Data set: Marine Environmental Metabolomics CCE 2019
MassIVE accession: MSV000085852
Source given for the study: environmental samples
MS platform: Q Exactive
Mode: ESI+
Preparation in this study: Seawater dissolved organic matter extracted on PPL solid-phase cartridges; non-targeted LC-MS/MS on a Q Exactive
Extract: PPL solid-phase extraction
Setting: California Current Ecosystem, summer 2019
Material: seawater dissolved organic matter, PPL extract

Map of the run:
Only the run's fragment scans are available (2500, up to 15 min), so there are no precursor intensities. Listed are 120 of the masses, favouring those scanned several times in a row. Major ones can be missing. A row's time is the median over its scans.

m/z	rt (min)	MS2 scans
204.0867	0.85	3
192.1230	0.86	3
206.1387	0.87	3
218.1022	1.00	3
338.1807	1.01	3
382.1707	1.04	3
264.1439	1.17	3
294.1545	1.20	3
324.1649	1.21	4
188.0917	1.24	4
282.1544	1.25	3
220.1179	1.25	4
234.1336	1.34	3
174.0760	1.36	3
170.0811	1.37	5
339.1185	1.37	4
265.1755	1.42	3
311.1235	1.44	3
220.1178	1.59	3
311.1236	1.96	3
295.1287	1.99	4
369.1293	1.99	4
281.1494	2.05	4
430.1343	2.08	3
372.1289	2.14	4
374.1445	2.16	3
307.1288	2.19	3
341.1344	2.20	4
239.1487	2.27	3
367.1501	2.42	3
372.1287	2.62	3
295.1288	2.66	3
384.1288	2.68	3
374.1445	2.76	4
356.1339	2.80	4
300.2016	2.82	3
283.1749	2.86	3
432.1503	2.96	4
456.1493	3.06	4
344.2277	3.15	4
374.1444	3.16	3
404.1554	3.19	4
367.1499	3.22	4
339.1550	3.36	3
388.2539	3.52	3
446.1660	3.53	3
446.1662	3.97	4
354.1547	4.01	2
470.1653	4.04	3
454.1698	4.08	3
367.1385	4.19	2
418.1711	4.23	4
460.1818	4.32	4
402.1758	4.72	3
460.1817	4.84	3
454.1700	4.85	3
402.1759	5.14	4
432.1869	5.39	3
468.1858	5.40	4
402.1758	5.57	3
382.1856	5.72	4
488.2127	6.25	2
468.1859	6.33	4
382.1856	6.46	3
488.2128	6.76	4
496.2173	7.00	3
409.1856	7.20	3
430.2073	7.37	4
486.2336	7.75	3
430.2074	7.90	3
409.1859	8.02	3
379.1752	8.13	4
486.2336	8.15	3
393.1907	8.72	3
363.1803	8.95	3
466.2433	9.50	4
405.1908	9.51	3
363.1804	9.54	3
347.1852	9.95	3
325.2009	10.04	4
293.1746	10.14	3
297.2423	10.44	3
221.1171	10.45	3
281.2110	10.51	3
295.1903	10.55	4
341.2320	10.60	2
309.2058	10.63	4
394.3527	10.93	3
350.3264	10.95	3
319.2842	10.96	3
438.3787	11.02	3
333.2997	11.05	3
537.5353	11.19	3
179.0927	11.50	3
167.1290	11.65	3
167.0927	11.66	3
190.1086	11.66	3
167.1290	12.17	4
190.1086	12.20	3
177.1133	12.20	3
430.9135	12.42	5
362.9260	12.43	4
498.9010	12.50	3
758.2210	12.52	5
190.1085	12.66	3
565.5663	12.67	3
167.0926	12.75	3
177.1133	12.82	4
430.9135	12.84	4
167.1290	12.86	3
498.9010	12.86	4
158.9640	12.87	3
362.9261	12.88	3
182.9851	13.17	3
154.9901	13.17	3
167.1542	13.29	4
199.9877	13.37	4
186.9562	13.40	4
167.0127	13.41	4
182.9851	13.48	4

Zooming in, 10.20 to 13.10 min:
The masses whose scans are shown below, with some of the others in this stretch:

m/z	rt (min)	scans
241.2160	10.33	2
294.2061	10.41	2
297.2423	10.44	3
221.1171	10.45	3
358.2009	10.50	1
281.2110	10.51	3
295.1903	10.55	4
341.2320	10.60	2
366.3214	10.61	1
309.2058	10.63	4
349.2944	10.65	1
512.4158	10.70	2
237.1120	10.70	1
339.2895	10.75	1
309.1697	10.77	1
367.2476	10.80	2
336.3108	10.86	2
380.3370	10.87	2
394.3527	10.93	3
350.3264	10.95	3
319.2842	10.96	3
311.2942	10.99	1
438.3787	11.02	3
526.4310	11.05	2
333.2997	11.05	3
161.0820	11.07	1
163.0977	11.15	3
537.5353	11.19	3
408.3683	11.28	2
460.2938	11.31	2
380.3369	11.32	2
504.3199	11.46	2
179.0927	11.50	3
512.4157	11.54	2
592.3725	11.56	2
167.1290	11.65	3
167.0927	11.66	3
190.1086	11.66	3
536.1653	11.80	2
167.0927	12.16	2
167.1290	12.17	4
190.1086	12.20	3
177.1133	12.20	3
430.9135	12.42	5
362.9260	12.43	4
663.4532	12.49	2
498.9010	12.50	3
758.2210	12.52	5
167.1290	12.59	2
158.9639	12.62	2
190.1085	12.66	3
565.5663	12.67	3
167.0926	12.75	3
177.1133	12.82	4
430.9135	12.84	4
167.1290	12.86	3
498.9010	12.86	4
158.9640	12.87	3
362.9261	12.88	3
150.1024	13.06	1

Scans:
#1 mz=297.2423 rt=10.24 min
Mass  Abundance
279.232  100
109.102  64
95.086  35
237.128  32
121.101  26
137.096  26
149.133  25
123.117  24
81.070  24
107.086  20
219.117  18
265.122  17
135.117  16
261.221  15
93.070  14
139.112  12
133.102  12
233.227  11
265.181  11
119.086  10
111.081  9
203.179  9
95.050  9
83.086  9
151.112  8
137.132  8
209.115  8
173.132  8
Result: The ion is C18H33O3+. Confidence 1.00.
Peak assignments: 279.232 C18H31O2+ loss of H2O; 233.227 C17H29+ loss of CH2O2 + H2O; 203.179 C15H23+; 151.112 C10H15O+; 149.133 C11H17+; 139.112 C9H15O+; 137.132 C10H17+; 137.096 C9H13O+; 135.117 C10H15+; 133.102 C10H13+; 123.117 C9H15+; 121.101 C9H13+; 119.086 C9H11+; 111.081 C7H11O+; 109.102 C8H13+; 107.086 C8H11+; 95.086 C7H11+; 95.050 C6H7O+; 93.070 C7H9+; 83.086 C6H11+; 81.070 C6H9+

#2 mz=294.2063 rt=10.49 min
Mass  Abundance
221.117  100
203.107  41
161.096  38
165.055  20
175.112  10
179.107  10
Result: The ion is C17H28NO3+. Confidence 1.00. Class: Benzene and substituted derivatives.
Peak assignments: 221.117 C13H17O3+ loss of C4H11N; 179.107 C11H15O2+; 175.112 C12H15O+; 165.055 C9H9O3+; 161.096 C11H13O+

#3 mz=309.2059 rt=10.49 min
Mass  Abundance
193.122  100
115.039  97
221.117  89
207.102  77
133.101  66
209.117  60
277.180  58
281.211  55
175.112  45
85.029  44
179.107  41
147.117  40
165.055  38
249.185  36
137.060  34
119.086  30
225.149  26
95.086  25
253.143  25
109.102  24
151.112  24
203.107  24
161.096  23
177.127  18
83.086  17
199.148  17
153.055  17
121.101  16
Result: The ion is C18H29O4+. Confidence 1.00.
Peak assignments: 281.211 C17H29O3+ loss of CO; 277.180 C17H25O3+ loss of CH4O; 253.143 C14H21O4+ loss of C4H8; 249.185 C16H25O2+ loss of C2H4O2; 225.149 C13H21O3+ loss of C5H8O; 221.117 C13H17O3+ loss of C5H12O; 209.117 C12H17O3+; 207.102 C12H15O3+; 199.148 C15H19+; 193.122 C12H17O2+; 179.107 C11H15O2+; 177.127 C12H17O+; 175.112 C12H15O+; 165.055 C9H9O3+; 161.096 C11H13O+; 153.055 C8H9O3+; 151.112 C10H15O+; 147.117 C11H15+; 137.060 C8H9O2+; 133.101 C10H13+; 121.101 C9H13+; 119.086 C9H11+; 115.039 C5H7O3+; 109.102 C8H13+; 95.086 C7H11+; 85.029 C4H5O2+; 83.086 C6H11+

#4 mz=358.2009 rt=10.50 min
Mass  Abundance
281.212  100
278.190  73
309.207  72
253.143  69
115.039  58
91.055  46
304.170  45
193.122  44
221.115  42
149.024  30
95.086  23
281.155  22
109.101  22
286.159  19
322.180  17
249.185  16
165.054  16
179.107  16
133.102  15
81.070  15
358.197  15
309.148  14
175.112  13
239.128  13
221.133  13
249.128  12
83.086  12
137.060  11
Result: Precursor loses 2 H2O to 322.180, 3 H2O to 304.170. Small ions: 133.102 C10H13+, 115.039 C5H7O3+, 109.101 C8H13+, 95.086 C7H11+, 91.055 C7H7+, 83.086 C6H11+, 81.070 C6H9+. Often a marker: 91.055 (benzyl or tropylium); isomers are possible. No formula scored well. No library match.

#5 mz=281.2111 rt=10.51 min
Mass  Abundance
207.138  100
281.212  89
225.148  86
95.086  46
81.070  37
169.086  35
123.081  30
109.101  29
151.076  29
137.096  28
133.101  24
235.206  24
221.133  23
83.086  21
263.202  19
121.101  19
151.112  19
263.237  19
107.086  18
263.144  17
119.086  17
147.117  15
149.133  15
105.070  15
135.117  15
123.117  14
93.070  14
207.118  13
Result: The ion is C17H29O3+. Confidence 0.98.
Peak assignments: 281.212 C17H29O3+ (precursor); 263.202 C17H27O2+ loss of H2O; 235.206 C16H27O+ loss of CH2O2; 225.148 C13H21O3+ loss of C4H8; 207.138 C13H19O2+ loss of C4H10O; 169.086 C9H13O3+; 151.112 C10H15O+; 151.076 C9H11O2+; 149.133 C11H17+; 147.117 C11H15+; 137.096 C9H13O+; 135.117 C10H15+; 133.101 C10H13+; 123.117 C9H15+; 123.081 C8H11O+; 121.101 C9H13+; 119.086 C9H11+; 109.101 C8H13+; 107.086 C8H11+; 105.070 C8H9+; 95.086 C7H11+; 93.070 C7H9+; 83.086 C6H11+; 81.070 C6H9+
Candidates for C17H28O3 [M+H]+, with the chance of each: furan-2-ylmethyl dodecanoate, CCCCCCCCCCCC(=O)OCc1ccco1 (6%); 3-[(E)-tridec-2-enyl]oxolane-2,5-dione, CCCCCCCCCCC=CCC1CC(=O)OC1=O (5%); 3-dodec-1-enyl-3-methyloxolane-2,5-dione, CCCCCCCCCCC=CC1(C)CC(=O)OC1=O (4%); not listed (85%)

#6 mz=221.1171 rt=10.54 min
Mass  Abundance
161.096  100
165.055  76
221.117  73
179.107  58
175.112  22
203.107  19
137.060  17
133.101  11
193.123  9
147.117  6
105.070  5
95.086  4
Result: The ion is C13H17O3+. Confidence 1.00.
Peak assignments: 221.117 C13H17O3+ (precursor); 203.107 C13H15O2+ loss of H2O; 193.123 C12H17O2+ loss of CO; 179.107 C11H15O2+ loss of C2H2O; 175.112 C12H15O+ loss of CH2O2; 165.055 C9H9O3+ loss of C4H8; 161.096 C11H13O+ loss of C2H4O2; 147.117 C11H15+ loss of C2H2O3; 137.060 C8H9O2+ loss of C5H8O; 133.101 C10H13+ loss of C3H4O3; 105.070 C8H9+; 95.086 C7H11+

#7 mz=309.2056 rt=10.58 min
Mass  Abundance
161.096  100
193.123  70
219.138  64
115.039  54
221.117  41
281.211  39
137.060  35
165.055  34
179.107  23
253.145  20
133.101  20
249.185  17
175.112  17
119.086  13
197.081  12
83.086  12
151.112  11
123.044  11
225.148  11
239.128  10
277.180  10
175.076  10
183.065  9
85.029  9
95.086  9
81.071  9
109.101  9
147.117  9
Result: The ion is C18H29O4+. Confidence 0.98.
Peak assignments: 281.211 C17H29O3+ loss of CO; 277.180 C17H25O3+ loss of CH4O; 253.145 C14H21O4+ loss of C4H8; 249.185 C16H25O2+ loss of C2H4O2; 239.128 C13H19O4+ loss of C5H10; 221.117 C13H17O3+ loss of C5H12O; 219.138 C14H19O2+ loss of C4H10O2; 197.081 C10H13O4+; 193.123 C12H17O2+; 183.065 C9H11O4+; 179.107 C11H15O2+; 175.112 C12H15O+; 165.055 C9H9O3+; 161.096 C11H13O+; 151.112 C10H15O+; 147.117 C11H15+; 137.060 C8H9O2+; 133.101 C10H13+; 123.044 C7H7O2+; 119.086 C9H11+; 115.039 C5H7O3+; 109.101 C8H13+; 95.086 C7H11+; 85.029 C4H5O2+; 83.086 C6H11+; 81.071 C6H9+

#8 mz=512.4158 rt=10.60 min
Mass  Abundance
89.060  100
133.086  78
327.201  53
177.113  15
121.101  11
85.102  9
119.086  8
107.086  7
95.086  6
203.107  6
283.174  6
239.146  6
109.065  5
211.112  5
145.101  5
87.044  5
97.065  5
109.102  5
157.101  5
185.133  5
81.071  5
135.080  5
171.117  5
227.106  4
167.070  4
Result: Ion C26H58NO8+, likely [M+NH4]+ of C26H54O8; structure open. Confidence 0.90. Class: Organooxygen compounds.
Peak assignments: 203.107 C13H15O2+; 185.133 C14H17+; 177.113 C8H17O4+; 171.117 C13H15+; 167.070 C9H11O3+; 157.101 C12H13+; 145.101 C11H13+; 135.080 C9H11O+; 133.086 C6H13O3+; 121.101 C9H13+; 119.086 C9H11+; 109.102 C8H13+; 109.065 C7H9O+; 107.086 C8H11+; 97.065 C6H9O+; 95.086 C7H11+; 89.060 C4H9O2+; 87.044 C4H7O2+; 85.102 C6H13+; 81.071 C6H9+

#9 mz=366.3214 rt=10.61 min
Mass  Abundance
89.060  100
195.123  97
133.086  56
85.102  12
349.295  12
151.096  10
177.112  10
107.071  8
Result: Ion C19H44NO5+, likely [M+NH4]+ of C19H40O5; structure open. Confidence 0.99. Class: Organooxygen compounds.
Peak assignments: 195.123 C8H19O5+; 151.096 C6H15O4+; 107.071 C4H11O3+; 85.102 C6H13+
Candidates for C19H40O5 [M+NH4]+, with the chance of each: 2-[2-[2-(2-undecoxyethoxy)ethoxy]ethoxy]ethanol, CCCCCCCCCCCOCCOCCOCCOCCO (49%); not listed (51%)

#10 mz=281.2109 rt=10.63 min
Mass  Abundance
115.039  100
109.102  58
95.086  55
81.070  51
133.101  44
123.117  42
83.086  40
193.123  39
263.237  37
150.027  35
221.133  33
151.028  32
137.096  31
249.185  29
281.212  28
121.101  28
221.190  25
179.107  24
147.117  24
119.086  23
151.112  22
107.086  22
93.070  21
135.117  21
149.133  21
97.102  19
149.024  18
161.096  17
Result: The ion is C17H29O3+. Confidence 0.99.
Peak assignments: 281.212 C17H29O3+ (precursor); 249.185 C16H25O2+ loss of CH4O; 221.190 C15H25O+ loss of C2H4O2; 193.123 C12H17O2+ loss of C5H12O; 179.107 C11H15O2+; 151.112 C10H15O+; 149.133 C11H17+; 147.117 C11H15+; 137.096 C9H13O+; 135.117 C10H15+; 133.101 C10H13+; 123.117 C9H15+; 121.101 C9H13+; 119.086 C9H11+; 115.039 C5H7O3+; 109.102 C8H13+; 107.086 C8H11+; 97.102 C7H13+; 95.086 C7H11+; 93.070 C7H9+; 83.086 C6H11+; 81.070 C6H9+

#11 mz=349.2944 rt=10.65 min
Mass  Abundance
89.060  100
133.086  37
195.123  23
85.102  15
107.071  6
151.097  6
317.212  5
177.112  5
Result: Comes out with scan 9, and the two masses fit one molecule, C19H40O5, as [M+NH4]+ there and [M+H]+ here. The ion is then C19H41O5+.
Peak assignments: 195.123 C8H19O5+; 151.097 C6H15O4+; 107.071 C4H11O3+; 85.102 C6H13+

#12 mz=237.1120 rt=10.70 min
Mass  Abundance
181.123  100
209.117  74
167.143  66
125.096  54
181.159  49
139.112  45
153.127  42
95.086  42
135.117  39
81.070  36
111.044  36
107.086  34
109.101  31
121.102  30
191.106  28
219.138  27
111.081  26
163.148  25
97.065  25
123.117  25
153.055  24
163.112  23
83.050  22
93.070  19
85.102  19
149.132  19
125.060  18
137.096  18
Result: The ion is C13H17O4+. Confidence 0.98.
Peak assignments: 191.106 C12H15O2+ loss of CH2O2; 181.123 C11H17O2+ loss of C2O2; 163.112 C11H15O+ loss of C2H2O3; 153.127 C10H17O+ loss of C3O3; 153.055 C8H9O3+ loss of C5H8O; 149.132 C11H17+ loss of C2O4; 139.112 C9H15O+ loss of C4H2O3; 137.096 C9H13O+; 135.117 C10H15+; 125.096 C8H13O+; 125.060 C7H9O2+; 123.117 C9H15+; 121.102 C9H13+; 111.081 C7H11O+; 111.044 C6H7O2+; 109.101 C8H13+; 107.086 C8H11+; 97.065 C6H9O+; 95.086 C7H11+; 93.070 C7H9+; 85.102 C6H13+; 83.050 C5H7O+; 81.070 C6H9+

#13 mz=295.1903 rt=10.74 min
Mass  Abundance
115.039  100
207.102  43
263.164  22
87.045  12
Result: Ion C17H27O4+, likely [M+H]+ of C17H26O4; structure open. Confidence 0.76.
Peak assignments: 263.164 C16H23O3+ loss of CH4O; 207.102 C12H15O3+ loss of C5H12O; 115.039 C5H7O3+; 87.045 C4H7O2+

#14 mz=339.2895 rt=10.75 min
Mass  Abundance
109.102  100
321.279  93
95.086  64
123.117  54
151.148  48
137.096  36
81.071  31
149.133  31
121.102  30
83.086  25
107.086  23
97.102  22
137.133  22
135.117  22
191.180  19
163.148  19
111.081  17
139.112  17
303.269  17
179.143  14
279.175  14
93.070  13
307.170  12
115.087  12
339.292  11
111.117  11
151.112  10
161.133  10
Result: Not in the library, but it fragments like FA 18:2 offset by +58.0419 = +C3H6O. (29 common, 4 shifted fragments) Ion C21H39O3+, neutral C21H38O3. The scaffold is a hypothesis.
Peak assignments: 339.292 C21H39O3+ (precursor); 321.279 C21H37O2+ loss of H2O; 303.269 C21H35O+ loss of 2 H2O; 179.143 C12H19O+; 163.148 C12H19+; 161.133 C12H17+; 151.148 C11H19+; 151.112 C10H15O+; 149.133 C11H17+; 139.112 C9H15O+; 137.133 C10H17+; 137.096 C9H13O+; 135.117 C10H15+; 123.117 C9H15+; 121.102 C9H13+; 111.117 C8H15+; 111.081 C7H11O+; 109.102 C8H13+; 107.086 C8H11+; 97.102 C7H13+; 95.086 C7H11+; 93.070 C7H9+; 83.086 C6H11+; 81.071 C6H9+

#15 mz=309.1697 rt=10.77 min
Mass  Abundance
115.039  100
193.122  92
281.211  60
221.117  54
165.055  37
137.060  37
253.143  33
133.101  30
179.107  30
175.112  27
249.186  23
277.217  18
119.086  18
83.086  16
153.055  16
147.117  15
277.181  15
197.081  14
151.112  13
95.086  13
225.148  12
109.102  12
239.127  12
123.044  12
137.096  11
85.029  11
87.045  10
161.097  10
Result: The ion is C17H25O5+. Confidence 0.98.
Peak assignments: 253.143 C14H21O4+ loss of C3H4O; 221.117 C13H17O3+ loss of C4H8O2; 197.081 C10H13O4+; 193.122 C12H17O2+; 179.107 C11H15O2+; 175.112 C12H15O+; 165.055 C9H9O3+; 161.097 C11H13O+; 153.055 C8H9O3+; 151.112 C10H15O+; 147.117 C11H15+; 137.096 C9H13O+; 137.060 C8H9O2+; 133.101 C10H13+; 123.044 C7H7O2+; 119.086 C9H11+; 115.039 C5H7O3+; 109.102 C8H13+; 95.086 C7H11+; 87.045 C4H7O2+; 85.029 C4H5O2+; 83.086 C6H11+

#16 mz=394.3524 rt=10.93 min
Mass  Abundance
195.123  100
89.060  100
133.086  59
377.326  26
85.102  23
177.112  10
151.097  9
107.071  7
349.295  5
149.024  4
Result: Ion C21H48NO5+, likely [M+NH4]+ of C21H44O5; structure open. Confidence 0.96. Class: Organooxygen compounds.
Peak assignments: 377.326 C21H45O5+ loss of NH3; 349.295 C19H41O5+ loss of C2H7N; 195.123 C8H19O5+; 151.097 C6H15O4+; 107.071 C4H11O3+; 85.102 C6H13+
Candidates for C21H44O5 [M+NH4]+, with the chance of each: 2-[2-[2-(2-tridecoxyethoxy)ethoxy]ethoxy]ethanol, CCCCCCCCCCCCCOCCOCCOCCOCCO (13%); 2-[2-[2-(2-tridecan-7-yloxyethoxy)ethoxy]ethoxy]ethanol, CCCCCCC(CCCCCC)OCCOCCOCCOCCO (6%); CCCCCCCCCCCC(C)OCCOCCOCCOCCO (in silico) (4%); not listed (77%)

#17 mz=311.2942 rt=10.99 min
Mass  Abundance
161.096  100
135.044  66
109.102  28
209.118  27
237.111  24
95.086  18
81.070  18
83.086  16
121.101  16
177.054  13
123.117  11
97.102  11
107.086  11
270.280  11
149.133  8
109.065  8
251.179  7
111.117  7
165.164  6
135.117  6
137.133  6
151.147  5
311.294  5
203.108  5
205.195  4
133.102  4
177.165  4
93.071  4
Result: The ion is C20H39O2+.

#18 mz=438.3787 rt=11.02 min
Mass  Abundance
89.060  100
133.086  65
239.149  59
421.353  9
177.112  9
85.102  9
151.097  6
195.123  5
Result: Ion C23H52NO6+, likely [M+NH4]+ of C23H48O6; structure open. Confidence 0.98. Class: Organooxygen compounds.
Peak assignments: 421.353 C23H49O6+ loss of NH3; 239.149 C10H23O6+; 195.123 C8H19O5+; 151.097 C6H15O4+; 85.102 C6H13+

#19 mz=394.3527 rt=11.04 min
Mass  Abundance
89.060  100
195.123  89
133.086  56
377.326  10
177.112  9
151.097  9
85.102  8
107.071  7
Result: Ion C21H48NO5+, likely [M+NH4]+ of C21H44O5; structure open. Confidence 0.98.
Peak assignments: 377.326 C21H45O5+ loss of NH3; 195.123 C8H19O5+; 151.097 C6H15O4+; 107.071 C4H11O3+; 85.102 C6H13+
Candidates for C21H44O5 [M+NH4]+, with the chance of each: 2-[2-[2-(2-tridecoxyethoxy)ethoxy]ethoxy]ethanol, CCCCCCCCCCCCCOCCOCCOCCOCCO (13%); 2-[2-[2-(2-tridecan-7-yloxyethoxy)ethoxy]ethoxy]ethanol, CCCCCCC(CCCCCC)OCCOCCOCCOCCO (6%); CCCCCCCCCCCC(C)OCCOCCOCCOCCO (in silico) (4%); not listed (77%)

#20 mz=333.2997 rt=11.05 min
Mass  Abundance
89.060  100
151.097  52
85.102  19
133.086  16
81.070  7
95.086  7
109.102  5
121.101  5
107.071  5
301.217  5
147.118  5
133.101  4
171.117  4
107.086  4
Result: Ion C19H41O4+, likely [M+H]+ of C19H40O4; structure open. Confidence 0.94. Class: Organooxygen compounds.
Peak assignments: 151.097 C6H15O4+; 147.118 C11H15+; 133.101 C10H13+; 121.101 C9H13+; 109.102 C8H13+; 107.086 C8H11+; 107.071 C4H11O3+; 95.086 C7H11+; 85.102 C6H13+; 81.070 C6H9+
Candidates for C19H40O4 [M+H]+, with the chance of each: 2-[2-(2-tridecoxyethoxy)ethoxy]ethanol, CCCCCCCCCCCCCOCCOCCOCCO (61%); 2-[2-[2-(11-methyldodecoxy)ethoxy]ethoxy]ethanol, CC(C)CCCCCCCCCCOCCOCCOCCO (4%); not listed (35%)

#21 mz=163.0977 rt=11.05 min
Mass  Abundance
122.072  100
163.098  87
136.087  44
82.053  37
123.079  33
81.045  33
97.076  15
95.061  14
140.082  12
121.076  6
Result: The ion is C8H11N4+. Confidence 1.00.
Peak assignments: 163.098 C8H11N4+ (precursor); 136.087 C7H10N3+ loss of HCN; 123.079 C6H9N3+•; 122.072 C6H8N3+ loss of C2H3N; 121.076 C7H9N2+ loss of CH2N2; 97.076 C5H9N2+ loss of C3H2N2; 95.061 C5H7N2+ loss of C3H4N2; 81.045 C4H5N2+ loss of C4H6N2

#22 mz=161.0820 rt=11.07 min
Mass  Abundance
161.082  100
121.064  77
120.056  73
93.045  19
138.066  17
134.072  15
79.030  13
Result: The ion is C8H9N4+. Confidence 1.00.
Peak assignments: 161.082 C8H9N4+ (precursor); 134.072 C7H8N3+ loss of HCN; 121.064 C6H7N3+•; 120.056 C6H6N3+ loss of C2H3N; 93.045 C5H5N2+ loss of C3H4N2; 79.030 C4H3N2+ loss of C4H6N2

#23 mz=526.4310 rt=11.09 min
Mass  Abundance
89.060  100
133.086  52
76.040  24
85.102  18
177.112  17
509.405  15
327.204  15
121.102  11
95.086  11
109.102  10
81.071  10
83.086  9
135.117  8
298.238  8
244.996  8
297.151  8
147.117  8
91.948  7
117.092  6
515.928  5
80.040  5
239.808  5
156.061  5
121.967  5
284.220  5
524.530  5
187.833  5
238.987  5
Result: The ion is C27H60NO8+. Confidence 0.98. Class: Organooxygen compounds.
Peak assignments: 509.405 C27H57O8+ loss of NH3; 147.117 C11H15+; 135.117 C10H15+; 121.102 C9H13+; 117.092 C6H13O2+; 109.102 C8H13+; 95.086 C7H11+; 85.102 C6H13+; 83.086 C6H11+; 81.071 C6H9+

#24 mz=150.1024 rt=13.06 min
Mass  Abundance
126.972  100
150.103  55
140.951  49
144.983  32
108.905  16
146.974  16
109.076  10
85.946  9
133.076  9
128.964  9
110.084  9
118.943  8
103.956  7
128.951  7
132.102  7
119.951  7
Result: The ion is C8H12N3+. A better scan would help confirm this. Some main peaks are unassigned, so the spectrum may be mixed.

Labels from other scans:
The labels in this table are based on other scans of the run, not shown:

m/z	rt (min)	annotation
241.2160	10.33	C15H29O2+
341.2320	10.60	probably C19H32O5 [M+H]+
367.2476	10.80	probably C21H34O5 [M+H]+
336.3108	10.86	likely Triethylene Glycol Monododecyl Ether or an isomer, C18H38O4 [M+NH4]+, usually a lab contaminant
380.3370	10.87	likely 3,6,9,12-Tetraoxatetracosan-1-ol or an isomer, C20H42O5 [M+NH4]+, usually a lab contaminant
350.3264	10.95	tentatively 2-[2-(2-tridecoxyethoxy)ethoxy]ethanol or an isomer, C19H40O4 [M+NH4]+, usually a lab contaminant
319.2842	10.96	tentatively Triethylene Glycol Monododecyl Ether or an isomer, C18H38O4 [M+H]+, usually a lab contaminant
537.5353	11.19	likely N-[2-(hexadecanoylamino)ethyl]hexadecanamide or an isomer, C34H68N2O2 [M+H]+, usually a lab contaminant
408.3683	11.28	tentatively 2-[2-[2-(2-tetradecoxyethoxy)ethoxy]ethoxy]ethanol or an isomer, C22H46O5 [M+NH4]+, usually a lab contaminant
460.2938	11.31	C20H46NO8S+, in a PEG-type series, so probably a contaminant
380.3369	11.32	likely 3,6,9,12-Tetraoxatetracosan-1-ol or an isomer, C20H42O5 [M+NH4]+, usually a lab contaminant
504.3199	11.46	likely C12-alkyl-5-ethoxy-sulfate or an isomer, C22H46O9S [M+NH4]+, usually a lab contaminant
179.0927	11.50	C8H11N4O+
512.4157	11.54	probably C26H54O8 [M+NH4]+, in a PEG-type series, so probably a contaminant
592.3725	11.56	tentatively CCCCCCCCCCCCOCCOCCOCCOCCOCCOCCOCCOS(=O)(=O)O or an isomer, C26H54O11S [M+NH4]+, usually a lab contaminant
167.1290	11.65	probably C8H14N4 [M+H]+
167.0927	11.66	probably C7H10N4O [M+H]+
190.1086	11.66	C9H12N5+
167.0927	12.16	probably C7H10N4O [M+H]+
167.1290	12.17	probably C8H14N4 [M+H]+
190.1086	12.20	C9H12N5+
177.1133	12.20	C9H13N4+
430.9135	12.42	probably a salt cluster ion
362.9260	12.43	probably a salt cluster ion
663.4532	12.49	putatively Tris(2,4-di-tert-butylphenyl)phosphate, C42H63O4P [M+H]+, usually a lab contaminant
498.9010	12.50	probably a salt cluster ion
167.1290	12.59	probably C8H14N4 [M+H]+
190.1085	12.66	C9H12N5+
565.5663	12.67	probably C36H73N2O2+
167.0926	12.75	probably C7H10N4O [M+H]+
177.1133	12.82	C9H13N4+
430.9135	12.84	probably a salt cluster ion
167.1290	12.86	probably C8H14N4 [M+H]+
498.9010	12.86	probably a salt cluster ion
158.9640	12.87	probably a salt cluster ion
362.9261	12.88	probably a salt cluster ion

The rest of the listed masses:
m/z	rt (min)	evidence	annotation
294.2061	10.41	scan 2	C17H28NO3+
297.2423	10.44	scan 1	C18H33O3+
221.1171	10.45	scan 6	C13H17O3+
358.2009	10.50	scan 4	no label
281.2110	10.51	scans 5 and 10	C17H29O3+
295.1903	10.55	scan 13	probably C17H26O4 [M+H]+
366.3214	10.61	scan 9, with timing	probably [M+NH4]+ of the molecule that gives 349.2944 (C19H40O5)
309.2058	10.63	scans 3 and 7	C18H29O4+
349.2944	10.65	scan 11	probably C19H40O5 [M+H]+
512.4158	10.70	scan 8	probably C26H54O8 [M+NH4]+, in a PEG-type series, so probably a contaminant
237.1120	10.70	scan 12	C13H17O4+
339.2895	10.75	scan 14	C21H39O3+
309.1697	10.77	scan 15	C17H25O5+
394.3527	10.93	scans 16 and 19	probably C21H44O5 [M+NH4]+, in a PEG-type series, so probably a contaminant
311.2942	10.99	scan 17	probably C20H39O2+
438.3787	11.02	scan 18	probably C23H48O6 [M+NH4]+, in a PEG-type series, so probably a contaminant
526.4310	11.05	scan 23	C27H60NO8+, in a PEG-type series, so probably a contaminant
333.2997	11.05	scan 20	probably C19H40O4 [M+H]+
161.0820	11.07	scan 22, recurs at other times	C8H9N4+ (perhaps background, or a peak's tail)
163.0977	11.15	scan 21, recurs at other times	C8H11N4+ (perhaps background, or a peak's tail)
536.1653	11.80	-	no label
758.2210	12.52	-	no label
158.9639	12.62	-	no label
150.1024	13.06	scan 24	probably C8H12N3+ (the spectrum may be mixed)

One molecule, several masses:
- At 10.65 min, 2 masses probably come from one molecule, C19H40O5: 349.2944 [M+H]+ and 366.3214 [M+NH4]+.